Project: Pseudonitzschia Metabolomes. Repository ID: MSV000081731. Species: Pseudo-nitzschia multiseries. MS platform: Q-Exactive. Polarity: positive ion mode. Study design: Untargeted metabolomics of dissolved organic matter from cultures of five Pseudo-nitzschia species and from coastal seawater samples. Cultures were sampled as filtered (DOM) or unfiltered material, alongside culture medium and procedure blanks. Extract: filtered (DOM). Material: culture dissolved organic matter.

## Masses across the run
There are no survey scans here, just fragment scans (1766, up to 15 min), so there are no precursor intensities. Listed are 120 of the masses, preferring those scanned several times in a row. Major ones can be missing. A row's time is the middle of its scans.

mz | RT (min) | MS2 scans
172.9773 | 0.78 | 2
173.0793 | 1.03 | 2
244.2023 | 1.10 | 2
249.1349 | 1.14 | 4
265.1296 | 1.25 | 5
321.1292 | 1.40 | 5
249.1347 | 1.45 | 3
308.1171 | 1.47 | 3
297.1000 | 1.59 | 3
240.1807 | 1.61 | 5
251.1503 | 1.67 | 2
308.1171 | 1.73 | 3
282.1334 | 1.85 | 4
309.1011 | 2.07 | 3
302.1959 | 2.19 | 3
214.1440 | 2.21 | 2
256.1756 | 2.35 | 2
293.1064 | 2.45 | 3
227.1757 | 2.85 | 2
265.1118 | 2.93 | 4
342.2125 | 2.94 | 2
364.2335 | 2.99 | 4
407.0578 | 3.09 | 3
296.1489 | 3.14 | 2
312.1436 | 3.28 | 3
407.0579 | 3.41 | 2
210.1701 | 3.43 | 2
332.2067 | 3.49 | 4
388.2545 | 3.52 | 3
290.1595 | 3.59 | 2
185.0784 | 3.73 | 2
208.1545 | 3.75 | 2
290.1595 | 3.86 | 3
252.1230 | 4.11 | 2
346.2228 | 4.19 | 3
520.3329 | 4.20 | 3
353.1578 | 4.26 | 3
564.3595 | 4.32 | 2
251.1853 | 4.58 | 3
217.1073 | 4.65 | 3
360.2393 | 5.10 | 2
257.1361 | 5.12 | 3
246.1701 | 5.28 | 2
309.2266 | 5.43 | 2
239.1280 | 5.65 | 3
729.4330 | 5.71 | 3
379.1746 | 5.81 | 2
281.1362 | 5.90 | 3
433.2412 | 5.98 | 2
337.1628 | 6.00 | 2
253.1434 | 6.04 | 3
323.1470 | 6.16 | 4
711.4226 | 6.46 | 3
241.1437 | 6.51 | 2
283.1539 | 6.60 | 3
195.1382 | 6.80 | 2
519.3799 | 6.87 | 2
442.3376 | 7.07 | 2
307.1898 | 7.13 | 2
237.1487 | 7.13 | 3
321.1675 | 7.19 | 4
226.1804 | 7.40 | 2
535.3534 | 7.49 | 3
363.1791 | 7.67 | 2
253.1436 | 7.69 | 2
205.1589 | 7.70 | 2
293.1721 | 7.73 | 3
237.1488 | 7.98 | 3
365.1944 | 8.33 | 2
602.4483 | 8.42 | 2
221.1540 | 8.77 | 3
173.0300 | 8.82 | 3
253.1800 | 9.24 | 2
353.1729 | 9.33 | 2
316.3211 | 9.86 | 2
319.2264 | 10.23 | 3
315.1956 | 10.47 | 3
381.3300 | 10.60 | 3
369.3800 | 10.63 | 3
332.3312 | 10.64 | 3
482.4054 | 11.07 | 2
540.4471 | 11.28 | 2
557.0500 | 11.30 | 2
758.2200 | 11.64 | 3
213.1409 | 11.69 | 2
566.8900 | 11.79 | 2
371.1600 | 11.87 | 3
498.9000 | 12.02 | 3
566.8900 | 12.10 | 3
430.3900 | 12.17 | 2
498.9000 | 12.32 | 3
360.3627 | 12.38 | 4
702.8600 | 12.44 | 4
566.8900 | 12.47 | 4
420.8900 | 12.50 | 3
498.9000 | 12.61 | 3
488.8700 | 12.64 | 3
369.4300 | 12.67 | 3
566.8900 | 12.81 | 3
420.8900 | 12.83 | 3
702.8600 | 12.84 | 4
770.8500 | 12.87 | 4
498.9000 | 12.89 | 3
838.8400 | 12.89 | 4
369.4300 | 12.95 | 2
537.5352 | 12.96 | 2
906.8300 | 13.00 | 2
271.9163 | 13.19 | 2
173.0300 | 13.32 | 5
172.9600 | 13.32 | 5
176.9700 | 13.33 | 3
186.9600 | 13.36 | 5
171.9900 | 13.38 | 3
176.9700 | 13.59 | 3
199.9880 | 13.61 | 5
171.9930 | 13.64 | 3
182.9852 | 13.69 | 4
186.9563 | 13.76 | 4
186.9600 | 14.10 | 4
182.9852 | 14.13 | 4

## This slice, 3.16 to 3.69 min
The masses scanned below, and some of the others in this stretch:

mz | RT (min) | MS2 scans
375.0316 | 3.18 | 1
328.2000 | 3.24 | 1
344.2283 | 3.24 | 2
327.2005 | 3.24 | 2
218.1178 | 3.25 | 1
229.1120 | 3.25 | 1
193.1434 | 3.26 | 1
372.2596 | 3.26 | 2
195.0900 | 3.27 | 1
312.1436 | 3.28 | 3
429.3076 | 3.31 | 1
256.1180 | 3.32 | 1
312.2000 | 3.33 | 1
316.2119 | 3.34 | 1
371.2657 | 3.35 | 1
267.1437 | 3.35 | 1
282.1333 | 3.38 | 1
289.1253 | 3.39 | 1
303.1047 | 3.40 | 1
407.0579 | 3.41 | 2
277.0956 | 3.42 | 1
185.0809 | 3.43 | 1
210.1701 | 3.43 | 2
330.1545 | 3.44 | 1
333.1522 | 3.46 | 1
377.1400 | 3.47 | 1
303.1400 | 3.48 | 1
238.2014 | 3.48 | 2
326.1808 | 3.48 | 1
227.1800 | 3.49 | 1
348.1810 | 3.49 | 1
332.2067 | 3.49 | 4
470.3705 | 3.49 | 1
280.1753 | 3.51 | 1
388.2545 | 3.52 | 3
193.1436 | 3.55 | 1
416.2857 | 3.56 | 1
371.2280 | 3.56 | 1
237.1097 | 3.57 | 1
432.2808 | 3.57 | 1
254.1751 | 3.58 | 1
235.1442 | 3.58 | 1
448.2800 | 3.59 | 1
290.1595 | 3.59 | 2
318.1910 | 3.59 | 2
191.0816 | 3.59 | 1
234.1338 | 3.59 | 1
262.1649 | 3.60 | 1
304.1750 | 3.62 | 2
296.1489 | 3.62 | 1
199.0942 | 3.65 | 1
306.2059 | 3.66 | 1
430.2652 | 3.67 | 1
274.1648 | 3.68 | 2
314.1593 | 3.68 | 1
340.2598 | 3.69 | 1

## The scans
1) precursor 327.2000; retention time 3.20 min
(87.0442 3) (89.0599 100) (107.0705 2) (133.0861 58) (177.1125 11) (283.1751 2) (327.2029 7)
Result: [M+H]+ of C14H30O8; a weak lead is heptaethylene glycol, OCCOCCOCCOCCOCCOCCOCCO or something close to it.
Possible structures for C14H30O8 [M+H]+ (probability): 0.14 heptaethylene glycol, OCCOCCOCCOCCOCCOCCOCCO | 0.86 other
Peak assignments: 89.0599 C4H9O2+ | 133.0861 C6H13O3+ (C8H18O5 lost) | 177.1125 C8H17O4+ (C6H14O4 lost) | 327.2029 C14H31O8+ precursor

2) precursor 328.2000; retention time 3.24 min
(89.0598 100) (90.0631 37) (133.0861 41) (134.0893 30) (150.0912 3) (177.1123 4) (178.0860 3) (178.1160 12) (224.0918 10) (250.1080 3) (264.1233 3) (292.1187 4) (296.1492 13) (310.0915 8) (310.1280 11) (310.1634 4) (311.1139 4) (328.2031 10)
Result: Small ions: 133.0861 C6H13O3+, 89.0598 C4H9O2+. Commonly read as 133.0861 (polyethylene glycol unit), 89.0598 (polyethylene glycol unit), though other structures fit. No confident formula. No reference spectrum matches.

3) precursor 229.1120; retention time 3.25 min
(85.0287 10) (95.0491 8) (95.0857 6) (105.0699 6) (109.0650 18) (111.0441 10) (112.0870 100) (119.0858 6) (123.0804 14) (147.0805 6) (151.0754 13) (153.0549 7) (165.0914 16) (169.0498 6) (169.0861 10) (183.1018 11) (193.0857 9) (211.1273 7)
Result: Small ions: 123.0804 C8H11O+, 119.0858 C9H11+, 112.0870 C5H10N3+, 109.0650 C7H9O+, 105.0699 C8H9+, 95.0857 C7H11+, 95.0491 C6H7O+. No confident formula. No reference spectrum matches.

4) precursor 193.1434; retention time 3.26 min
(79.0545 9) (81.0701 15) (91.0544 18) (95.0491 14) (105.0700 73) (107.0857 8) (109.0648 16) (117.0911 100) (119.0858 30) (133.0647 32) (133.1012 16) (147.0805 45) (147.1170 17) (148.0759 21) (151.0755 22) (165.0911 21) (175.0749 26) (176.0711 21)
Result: Likely formula C9H20O4 ([M+H]+, ion C9H21O4+).

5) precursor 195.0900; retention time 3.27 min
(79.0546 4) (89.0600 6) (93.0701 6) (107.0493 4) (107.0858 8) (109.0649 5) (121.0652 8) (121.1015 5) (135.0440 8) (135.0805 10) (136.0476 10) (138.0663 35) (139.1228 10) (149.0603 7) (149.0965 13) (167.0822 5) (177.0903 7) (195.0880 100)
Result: Small ions: 167.0822 C8H11N2O2+, 149.0965 C10H13O+, 135.0805 C9H11O+, 121.1015 C9H13+, 121.0652 C8H9O+, 93.0701 C7H9+, 89.0600 C4H9O2+, 79.0546 C6H7+. Commonly read as 89.0600 (polyethylene glycol unit), though other structures fit. No confident formula. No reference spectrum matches.

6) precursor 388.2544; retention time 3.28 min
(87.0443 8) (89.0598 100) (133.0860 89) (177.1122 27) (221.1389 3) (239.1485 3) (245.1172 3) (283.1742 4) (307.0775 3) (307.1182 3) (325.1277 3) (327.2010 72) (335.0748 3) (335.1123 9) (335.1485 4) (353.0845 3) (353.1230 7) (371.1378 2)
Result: [M+NH4]+ of C16H34O9, probably Octaethylene glycol, OCCOCCOCCOCCOCCOCCOCCOCCO.
Possible structures for C16H34O9 [M+NH4]+ (probability): 0.87 Octaethylene glycol, OCCOCCOCCOCCOCCOCCOCCOCCO | 0.13 other
Peak assignments: 87.0443 C4H7O2+ | 89.0598 C4H9O2+ | 133.0860 C6H13O3+ | 177.1122 C8H17O4+ | 327.2010 C14H31O8+ (C2H7NO lost)

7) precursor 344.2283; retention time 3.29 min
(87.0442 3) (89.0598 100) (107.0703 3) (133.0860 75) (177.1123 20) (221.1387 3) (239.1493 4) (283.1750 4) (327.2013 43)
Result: Elutes with scan 1, and the two masses fit one molecule, C14H30O8, as [M+H]+ there and [M+NH4]+ here. Best structure, with high confidence: heptaethylene glycol, OCCOCCOCCOCCOCCOCCOCCO (C14H30O8, [M+NH4]+).
Possible structures for C14H30O8 [M+NH4]+ (probability): 0.96 heptaethylene glycol, OCCOCCOCCOCCOCCOCCOCCO | 0.04 other
Peak assignments: 89.0598 C4H9O2+ | 133.0860 C6H13O3+ | 177.1123 C8H17O4+ | 327.2013 C14H31O8+ (NH3 lost)

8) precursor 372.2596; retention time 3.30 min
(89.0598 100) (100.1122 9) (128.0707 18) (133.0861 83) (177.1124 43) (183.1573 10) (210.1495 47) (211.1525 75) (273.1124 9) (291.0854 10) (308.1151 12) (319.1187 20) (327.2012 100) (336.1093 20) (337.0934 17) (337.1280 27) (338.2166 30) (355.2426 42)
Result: Likely formula C16H34O8 ([M+NH4]+, ion C16H38NO8+). Class: Organooxygen compounds. A better scan would help confirm this.
Possible structures for C16H34O8 [M+NH4]+ (probability): 0.29 CCOCCOCCOCCOCCOCCOCCOCCO | 0.03 CCC(O)COCCOCCOCCOCCOCCOCCO | 0.68 other
Peak assignments: 89.0598 C4H9O2+ | 133.0861 C6H13O3+ | 177.1124 C8H17O4+ | 327.2012 C14H31O8+ (C2H7N lost)

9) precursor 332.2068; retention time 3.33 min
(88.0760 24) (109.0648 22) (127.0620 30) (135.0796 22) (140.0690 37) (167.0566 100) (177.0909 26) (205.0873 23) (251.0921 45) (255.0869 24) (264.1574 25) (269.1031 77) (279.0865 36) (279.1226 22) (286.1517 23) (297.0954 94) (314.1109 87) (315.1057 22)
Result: Small ions: 167.0566 C6H7N4O2+, 109.0648 C7H9O+, 88.0760 C4H10NO+. No confident formula. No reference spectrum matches.

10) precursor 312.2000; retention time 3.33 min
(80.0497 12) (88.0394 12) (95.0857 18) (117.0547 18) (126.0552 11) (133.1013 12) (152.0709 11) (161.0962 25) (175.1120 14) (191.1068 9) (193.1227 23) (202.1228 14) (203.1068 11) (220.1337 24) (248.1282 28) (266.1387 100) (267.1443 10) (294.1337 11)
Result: Small ions: 152.0709 C8H10NO2+, 133.1013 C10H13+, 126.0552 C6H8NO2+, 95.0857 C7H11+, 88.0394 C3H6NO2+, 80.0497 C5H6N+. No confident formula. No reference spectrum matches.

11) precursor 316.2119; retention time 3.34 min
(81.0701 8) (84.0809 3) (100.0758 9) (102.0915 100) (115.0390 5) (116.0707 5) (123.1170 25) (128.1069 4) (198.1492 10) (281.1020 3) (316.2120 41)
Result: Likely formula C16H29NO5 ([M+H]+, ion C16H30NO5+).
Peak assignments: 81.0701 C6H9+ | 100.0758 C5H10NO+ | 102.0915 C5H12NO+ | 115.0390 C5H7O3+ | 116.0707 C5H10NO2+ | 123.1170 C9H15+ (C7H15NO5 lost) | 128.1069 C7H14NO+ (C9H16O4 lost) | 198.1492 C11H20NO2+ (C5H10O3 lost) | 316.2120 C16H30NO5+ precursor

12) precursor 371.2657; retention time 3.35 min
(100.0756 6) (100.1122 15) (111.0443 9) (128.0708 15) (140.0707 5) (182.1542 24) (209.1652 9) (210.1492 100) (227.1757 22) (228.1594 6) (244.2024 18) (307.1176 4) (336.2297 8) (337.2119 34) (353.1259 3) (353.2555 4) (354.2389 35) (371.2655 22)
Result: [M+H]+ of C18H34N4O4, probably N'-[6-[(6-amino-6-oxohexanoyl)amino]hexyl]hexanediamide, NC(=O)CCCCC(=O)NCCCCCCNC(=O)CCCCC(N)=O.
Possible structures for C18H34N4O4 [M+H]+ (probability): 0.76 N'-[6-[(6-amino-6-oxohexanoyl)amino]hexyl]hexanediamide, NC(=O)CCCCC(=O)NCCCCCCNC(=O)CCCCC(N)=O | 0.24 other
Peak assignments: 100.0756 C5H10NO+ | 100.1122 C6H14N+ | 111.0443 C6H7O2+ | 128.0708 C6H10NO2+ | 140.0707 C7H10NO2+ | 182.1542 C11H20NO+ (C7H15N3O3 lost) | 209.1652 C12H21N2O+ (C6H14N2O3 lost) | 210.1492 C12H20NO2+ (C6H15N3O2 lost) | 227.1757 C12H23N2O2+ (C6H12N2O2 lost) | 228.1594 C12H22NO3+ (C6H13N3O lost) | 244.2024 C12H26N3O2+ (C6H9NO2 lost) | 336.2297 C18H30N3O3+ (H2O + NH3 lost) | 354.2389 C18H32N3O4+ (NH3 lost) | 371.2655 C18H35N4O4+ precursor

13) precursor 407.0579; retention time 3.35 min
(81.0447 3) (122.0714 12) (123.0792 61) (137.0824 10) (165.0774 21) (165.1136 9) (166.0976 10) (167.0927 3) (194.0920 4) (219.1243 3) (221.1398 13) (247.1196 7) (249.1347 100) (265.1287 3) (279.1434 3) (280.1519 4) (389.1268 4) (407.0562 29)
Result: Small ions: 166.0976 C8H12N3O+, 165.1136 C8H13N4+, 137.0824 C6H9N4+, 122.0714 C6H8N3+. No confident formula. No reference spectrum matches.

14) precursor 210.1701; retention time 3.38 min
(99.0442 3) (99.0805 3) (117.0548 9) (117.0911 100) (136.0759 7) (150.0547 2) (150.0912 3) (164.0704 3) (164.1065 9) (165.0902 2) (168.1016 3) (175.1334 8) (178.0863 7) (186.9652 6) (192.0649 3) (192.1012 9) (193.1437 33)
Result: Likely formula C9H20O4 ([M+NH4]+, ion C9H24NO4+). A better scan would help confirm this.
Peak assignments: 117.0911 C6H13O2+ | 175.1334 C9H19O3+ (H2O + NH3 lost) | 193.1437 C9H21O4+ (NH3 lost)

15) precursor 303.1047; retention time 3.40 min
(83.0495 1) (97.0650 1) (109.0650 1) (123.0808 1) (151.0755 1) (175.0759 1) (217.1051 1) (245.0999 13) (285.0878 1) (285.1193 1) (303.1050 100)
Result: Best ion formula, uncertain: C11H20NaO8+. A better scan would help confirm this.
Peak assignments: 97.0650 C6H9O+ | 123.0808 C8H11O+ | 151.0755 C9H11O2+ | 245.0999 C9H18NaO6+ (C2H2O2 lost) | 303.1050 C11H20NaO8+ precursor

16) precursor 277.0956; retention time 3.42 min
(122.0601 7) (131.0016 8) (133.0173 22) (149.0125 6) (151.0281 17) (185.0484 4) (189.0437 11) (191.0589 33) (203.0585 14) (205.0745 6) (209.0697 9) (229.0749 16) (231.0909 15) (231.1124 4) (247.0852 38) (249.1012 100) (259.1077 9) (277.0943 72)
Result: Reads as calcium adduct ion (CaC10H21O6+).

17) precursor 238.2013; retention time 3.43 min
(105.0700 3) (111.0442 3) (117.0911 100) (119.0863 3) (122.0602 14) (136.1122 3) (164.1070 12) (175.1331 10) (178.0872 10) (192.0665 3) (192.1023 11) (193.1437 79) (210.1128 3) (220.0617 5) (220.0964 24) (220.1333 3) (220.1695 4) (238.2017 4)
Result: Likely formula C11H24O4 ([M+NH4]+, ion C11H28NO4+).
Peak assignments: 117.0911 C6H13O2+ | 175.1331 C9H19O3+ | 193.1437 C9H21O4+ (C2H7N lost) | 238.2017 C11H28NO4+ precursor

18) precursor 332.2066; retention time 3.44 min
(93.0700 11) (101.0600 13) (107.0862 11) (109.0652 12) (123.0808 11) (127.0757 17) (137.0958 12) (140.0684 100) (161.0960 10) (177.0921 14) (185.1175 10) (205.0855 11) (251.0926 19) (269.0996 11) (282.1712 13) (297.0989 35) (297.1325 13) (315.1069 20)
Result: Best ion formula, uncertain: C16H30NO6+. A better scan would help confirm this.

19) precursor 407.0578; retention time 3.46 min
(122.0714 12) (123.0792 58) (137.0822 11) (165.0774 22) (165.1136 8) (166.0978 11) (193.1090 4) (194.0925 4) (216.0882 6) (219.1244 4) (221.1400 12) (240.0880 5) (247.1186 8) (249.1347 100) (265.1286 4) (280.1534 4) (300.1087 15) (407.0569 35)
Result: Small ions: 166.0978 C8H12N3O+, 165.1136 C8H13N4+, 137.0822 C6H9N4+, 122.0714 C6H8N3+. No confident formula. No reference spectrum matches.

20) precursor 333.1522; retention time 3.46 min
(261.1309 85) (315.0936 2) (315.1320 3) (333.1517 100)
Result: Best ion formula, uncertain: C13H26NaO8+.
Possible structures for C13H26O8 [M+Na]+ (probability): 0.20 O=C(O)CCOCCOCCOCCOCCOCCO | 0.80 other
Peak assignments: 261.1309 C10H22NaO6+ (C3H4O2 lost) | 333.1517 C13H26NaO8+ precursor

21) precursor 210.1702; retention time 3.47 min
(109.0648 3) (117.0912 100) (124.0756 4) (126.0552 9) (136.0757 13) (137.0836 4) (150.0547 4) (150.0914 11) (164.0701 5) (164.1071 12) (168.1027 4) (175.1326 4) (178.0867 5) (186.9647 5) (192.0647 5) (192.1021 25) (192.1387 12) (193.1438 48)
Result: Likely formula C9H20O4 ([M+NH4]+, ion C9H24NO4+). A better scan would help confirm this.
Peak assignments: 117.0912 C6H13O2+ | 193.1438 C9H21O4+ (NH3 lost)

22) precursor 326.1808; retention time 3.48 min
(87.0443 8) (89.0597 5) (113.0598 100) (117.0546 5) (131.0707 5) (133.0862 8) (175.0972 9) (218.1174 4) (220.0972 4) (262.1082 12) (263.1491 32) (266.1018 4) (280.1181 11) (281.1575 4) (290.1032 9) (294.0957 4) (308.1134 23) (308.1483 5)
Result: Likely formula C13H24O8 ([M+NH4]+, ion C13H28NO8+). A better scan would help confirm this.
Possible structures for C13H24O8 [M+NH4]+ (probability): 0.17 COC(=O)CCOCCOCCOCCOCC(=O)OC | 0.05 COC(=O)CCOCCOCCOCCOCCC(=O)O | 0.78 other
Peak assignments: 87.0443 C4H7O2+ | 89.0597 C4H9O2+ | 113.0598 C6H9O2+ | 117.0546 C5H9O3+ | 131.0707 C6H11O3+ (C7H17NO5 lost) | 133.0862 C6H13O3+ (C7H15NO5 lost) | 175.0972 C8H15O4+ (C5H13NO4 lost) | 263.1491 C12H23O6+ (CH5NO2 lost)

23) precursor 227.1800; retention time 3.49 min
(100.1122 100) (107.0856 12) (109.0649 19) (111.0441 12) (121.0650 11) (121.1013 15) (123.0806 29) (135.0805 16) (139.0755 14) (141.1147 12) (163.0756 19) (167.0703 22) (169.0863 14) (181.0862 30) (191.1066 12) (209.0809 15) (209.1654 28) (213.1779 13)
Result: Small ions: 121.1013 C9H13+, 107.0856 C8H11+. No confident formula. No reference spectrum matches.

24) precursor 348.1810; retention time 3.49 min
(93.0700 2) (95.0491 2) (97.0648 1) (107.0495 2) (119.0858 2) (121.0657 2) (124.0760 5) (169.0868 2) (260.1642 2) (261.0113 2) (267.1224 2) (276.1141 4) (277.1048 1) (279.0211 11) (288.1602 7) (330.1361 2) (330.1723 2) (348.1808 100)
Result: Best ion formula, uncertain: C19H26NO5+.
Peak assignments: 93.0700 C7H9+ | 95.0491 C6H7O+ | 97.0648 C6H9O+ | 107.0495 C7H7O+ | 119.0858 C9H11+ | 121.0657 C8H9O+ | 124.0760 C7H10NO+ | 169.0868 C9H13O3+ (C10H13NO2 lost) | 260.1642 C16H22NO2+ (C3H4O3 lost) | 267.1224 C14H19O5+ (C5H7N lost) | 276.1141 C19H16O2+• | 288.1602 C17H22NO3+ (C2H4O2 lost) | 348.1808 C19H26NO5+ precursor

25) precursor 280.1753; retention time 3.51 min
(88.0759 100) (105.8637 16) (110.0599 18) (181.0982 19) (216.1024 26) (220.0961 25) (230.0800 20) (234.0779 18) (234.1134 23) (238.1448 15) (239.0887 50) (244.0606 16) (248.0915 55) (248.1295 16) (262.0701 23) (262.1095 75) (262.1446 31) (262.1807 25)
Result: Best ion formula, uncertain: C12H26NO6+. This ion alone may not settle the call.

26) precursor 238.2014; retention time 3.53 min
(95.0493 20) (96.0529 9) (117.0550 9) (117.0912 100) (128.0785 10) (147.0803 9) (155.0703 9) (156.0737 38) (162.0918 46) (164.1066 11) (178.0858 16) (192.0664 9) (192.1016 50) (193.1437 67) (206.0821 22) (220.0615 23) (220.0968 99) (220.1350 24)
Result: Best ion formula, uncertain: C11H28NO4+. A better scan would help confirm this.

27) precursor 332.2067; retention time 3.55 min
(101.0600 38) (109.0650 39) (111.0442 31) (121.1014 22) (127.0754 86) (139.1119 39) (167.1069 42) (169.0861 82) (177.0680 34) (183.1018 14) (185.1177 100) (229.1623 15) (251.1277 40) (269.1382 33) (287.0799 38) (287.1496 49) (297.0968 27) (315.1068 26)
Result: Likely formula C16H26O6 ([M+NH4]+, ion C16H30NO6+).
Peak assignments: 101.0600 C5H9O2+ | 109.0650 C7H9O+ | 111.0442 C6H7O2+ | 121.1014 C9H13+ | 127.0754 C7H11O2+ | 139.1119 C9H15O+ (C7H15NO5 lost) | 167.1069 C10H15O2+ (C6H15NO4 lost) | 169.0861 C9H13O3+ (C7H17NO3 lost) | 183.1018 C10H15O3+ (C6H15NO3 lost) | 185.1177 C10H17O3+ (C6H13NO3 lost) | 251.1277 C14H19O4+ | 269.1382 C14H21O5+ | 287.1496 C14H23O6+ (C2H7N lost)

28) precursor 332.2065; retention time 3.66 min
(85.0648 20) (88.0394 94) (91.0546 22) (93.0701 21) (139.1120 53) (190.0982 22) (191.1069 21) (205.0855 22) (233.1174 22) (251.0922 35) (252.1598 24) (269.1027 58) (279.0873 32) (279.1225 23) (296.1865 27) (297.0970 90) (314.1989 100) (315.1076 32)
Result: Best ion formula, uncertain: C16H30NO6+. A better scan would help confirm this.

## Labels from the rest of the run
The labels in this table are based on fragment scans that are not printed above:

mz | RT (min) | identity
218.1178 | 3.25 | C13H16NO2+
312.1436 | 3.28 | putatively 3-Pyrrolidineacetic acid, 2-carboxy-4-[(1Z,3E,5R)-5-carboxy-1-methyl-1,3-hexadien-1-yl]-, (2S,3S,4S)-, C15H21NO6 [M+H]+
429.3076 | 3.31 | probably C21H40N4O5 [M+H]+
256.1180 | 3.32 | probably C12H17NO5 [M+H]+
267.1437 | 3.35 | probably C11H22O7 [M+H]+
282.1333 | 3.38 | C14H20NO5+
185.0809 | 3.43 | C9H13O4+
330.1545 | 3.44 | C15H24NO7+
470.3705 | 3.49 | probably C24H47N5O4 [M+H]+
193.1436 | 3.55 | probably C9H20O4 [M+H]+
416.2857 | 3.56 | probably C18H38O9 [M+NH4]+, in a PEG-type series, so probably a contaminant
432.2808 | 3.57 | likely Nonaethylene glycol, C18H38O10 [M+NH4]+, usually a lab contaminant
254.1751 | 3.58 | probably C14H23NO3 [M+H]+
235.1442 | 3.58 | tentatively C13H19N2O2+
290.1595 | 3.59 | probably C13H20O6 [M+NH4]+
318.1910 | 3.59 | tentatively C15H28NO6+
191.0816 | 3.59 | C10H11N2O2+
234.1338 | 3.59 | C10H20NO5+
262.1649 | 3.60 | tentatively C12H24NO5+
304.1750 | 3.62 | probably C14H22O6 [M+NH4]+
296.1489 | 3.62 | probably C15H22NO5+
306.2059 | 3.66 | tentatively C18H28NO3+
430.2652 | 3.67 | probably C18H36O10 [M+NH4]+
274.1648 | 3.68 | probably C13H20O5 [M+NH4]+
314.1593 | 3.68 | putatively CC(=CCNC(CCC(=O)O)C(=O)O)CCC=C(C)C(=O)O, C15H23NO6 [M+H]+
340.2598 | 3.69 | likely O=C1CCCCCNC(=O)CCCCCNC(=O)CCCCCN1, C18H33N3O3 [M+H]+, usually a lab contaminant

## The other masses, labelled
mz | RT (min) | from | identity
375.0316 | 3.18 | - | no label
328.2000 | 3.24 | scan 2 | no label
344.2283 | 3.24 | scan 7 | heptaethylene glycol, C14H30O8 [M+NH4]+, usually a lab contaminant
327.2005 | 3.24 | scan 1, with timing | probably [M+H]+ of the molecule that gives 344.2283 (heptaethylene glycol), usually a lab contaminant
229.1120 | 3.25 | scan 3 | no label
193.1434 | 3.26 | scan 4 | probably C9H20O4 [M+H]+
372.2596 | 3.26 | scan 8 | probably C16H34O8 [M+NH4]+, in a PEG-type series, so probably a contaminant
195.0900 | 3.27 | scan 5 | no label
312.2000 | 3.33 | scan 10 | no label
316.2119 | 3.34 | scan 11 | probably C16H29NO5 [M+H]+
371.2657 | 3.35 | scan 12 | likely N'-[6-[(6-amino-6-oxohexanoyl)amino]hexyl]hexanediamide, C18H34N4O4 [M+H]+, usually a lab contaminant
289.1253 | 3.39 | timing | probably [M+Na]+ of the molecule that gives 267.1437 (C11H22O7)
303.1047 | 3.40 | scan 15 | tentatively C11H20NaO8+
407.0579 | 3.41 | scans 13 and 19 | no label
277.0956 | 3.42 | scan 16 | probably a calcium adduct ion
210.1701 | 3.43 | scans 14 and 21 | probably C9H20O4 [M+NH4]+
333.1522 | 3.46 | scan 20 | tentatively C13H26NaO8+
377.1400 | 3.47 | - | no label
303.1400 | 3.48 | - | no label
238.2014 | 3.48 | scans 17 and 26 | probably C11H24O4 [M+NH4]+
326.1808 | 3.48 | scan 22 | probably C13H24O8 [M+NH4]+
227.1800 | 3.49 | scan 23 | no label
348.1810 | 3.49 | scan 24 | tentatively C19H26NO5+
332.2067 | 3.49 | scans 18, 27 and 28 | probably C16H26O6 [M+NH4]+
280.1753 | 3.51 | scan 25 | tentatively C12H26NO6+
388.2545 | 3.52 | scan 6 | likely Octaethylene glycol, C16H34O9 [M+NH4]+, usually a lab contaminant
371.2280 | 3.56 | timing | probably [M+H]+ of the molecule that gives 388.2545 (likely Octaethylene glycol), usually a lab contaminant
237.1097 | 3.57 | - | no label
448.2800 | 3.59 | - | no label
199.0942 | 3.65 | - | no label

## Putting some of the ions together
- At 3.24 min, 2 masses probably come from one molecule, heptaethylene glycol (C14H30O8), usually a lab contaminant: 344.2283 [M+NH4]+ and 327.2005 [M+H]+.
- At 3.35 min, 2 masses probably come from one molecule, C11H22O7: 267.1437 [M+H]+ and 289.1253 [M+Na]+.
- At 3.52 min, 2 masses probably come from one molecule, likely Octaethylene glycol (C16H34O9), usually a lab contaminant: 388.2545 [M+NH4]+ and 371.2280 [M+H]+.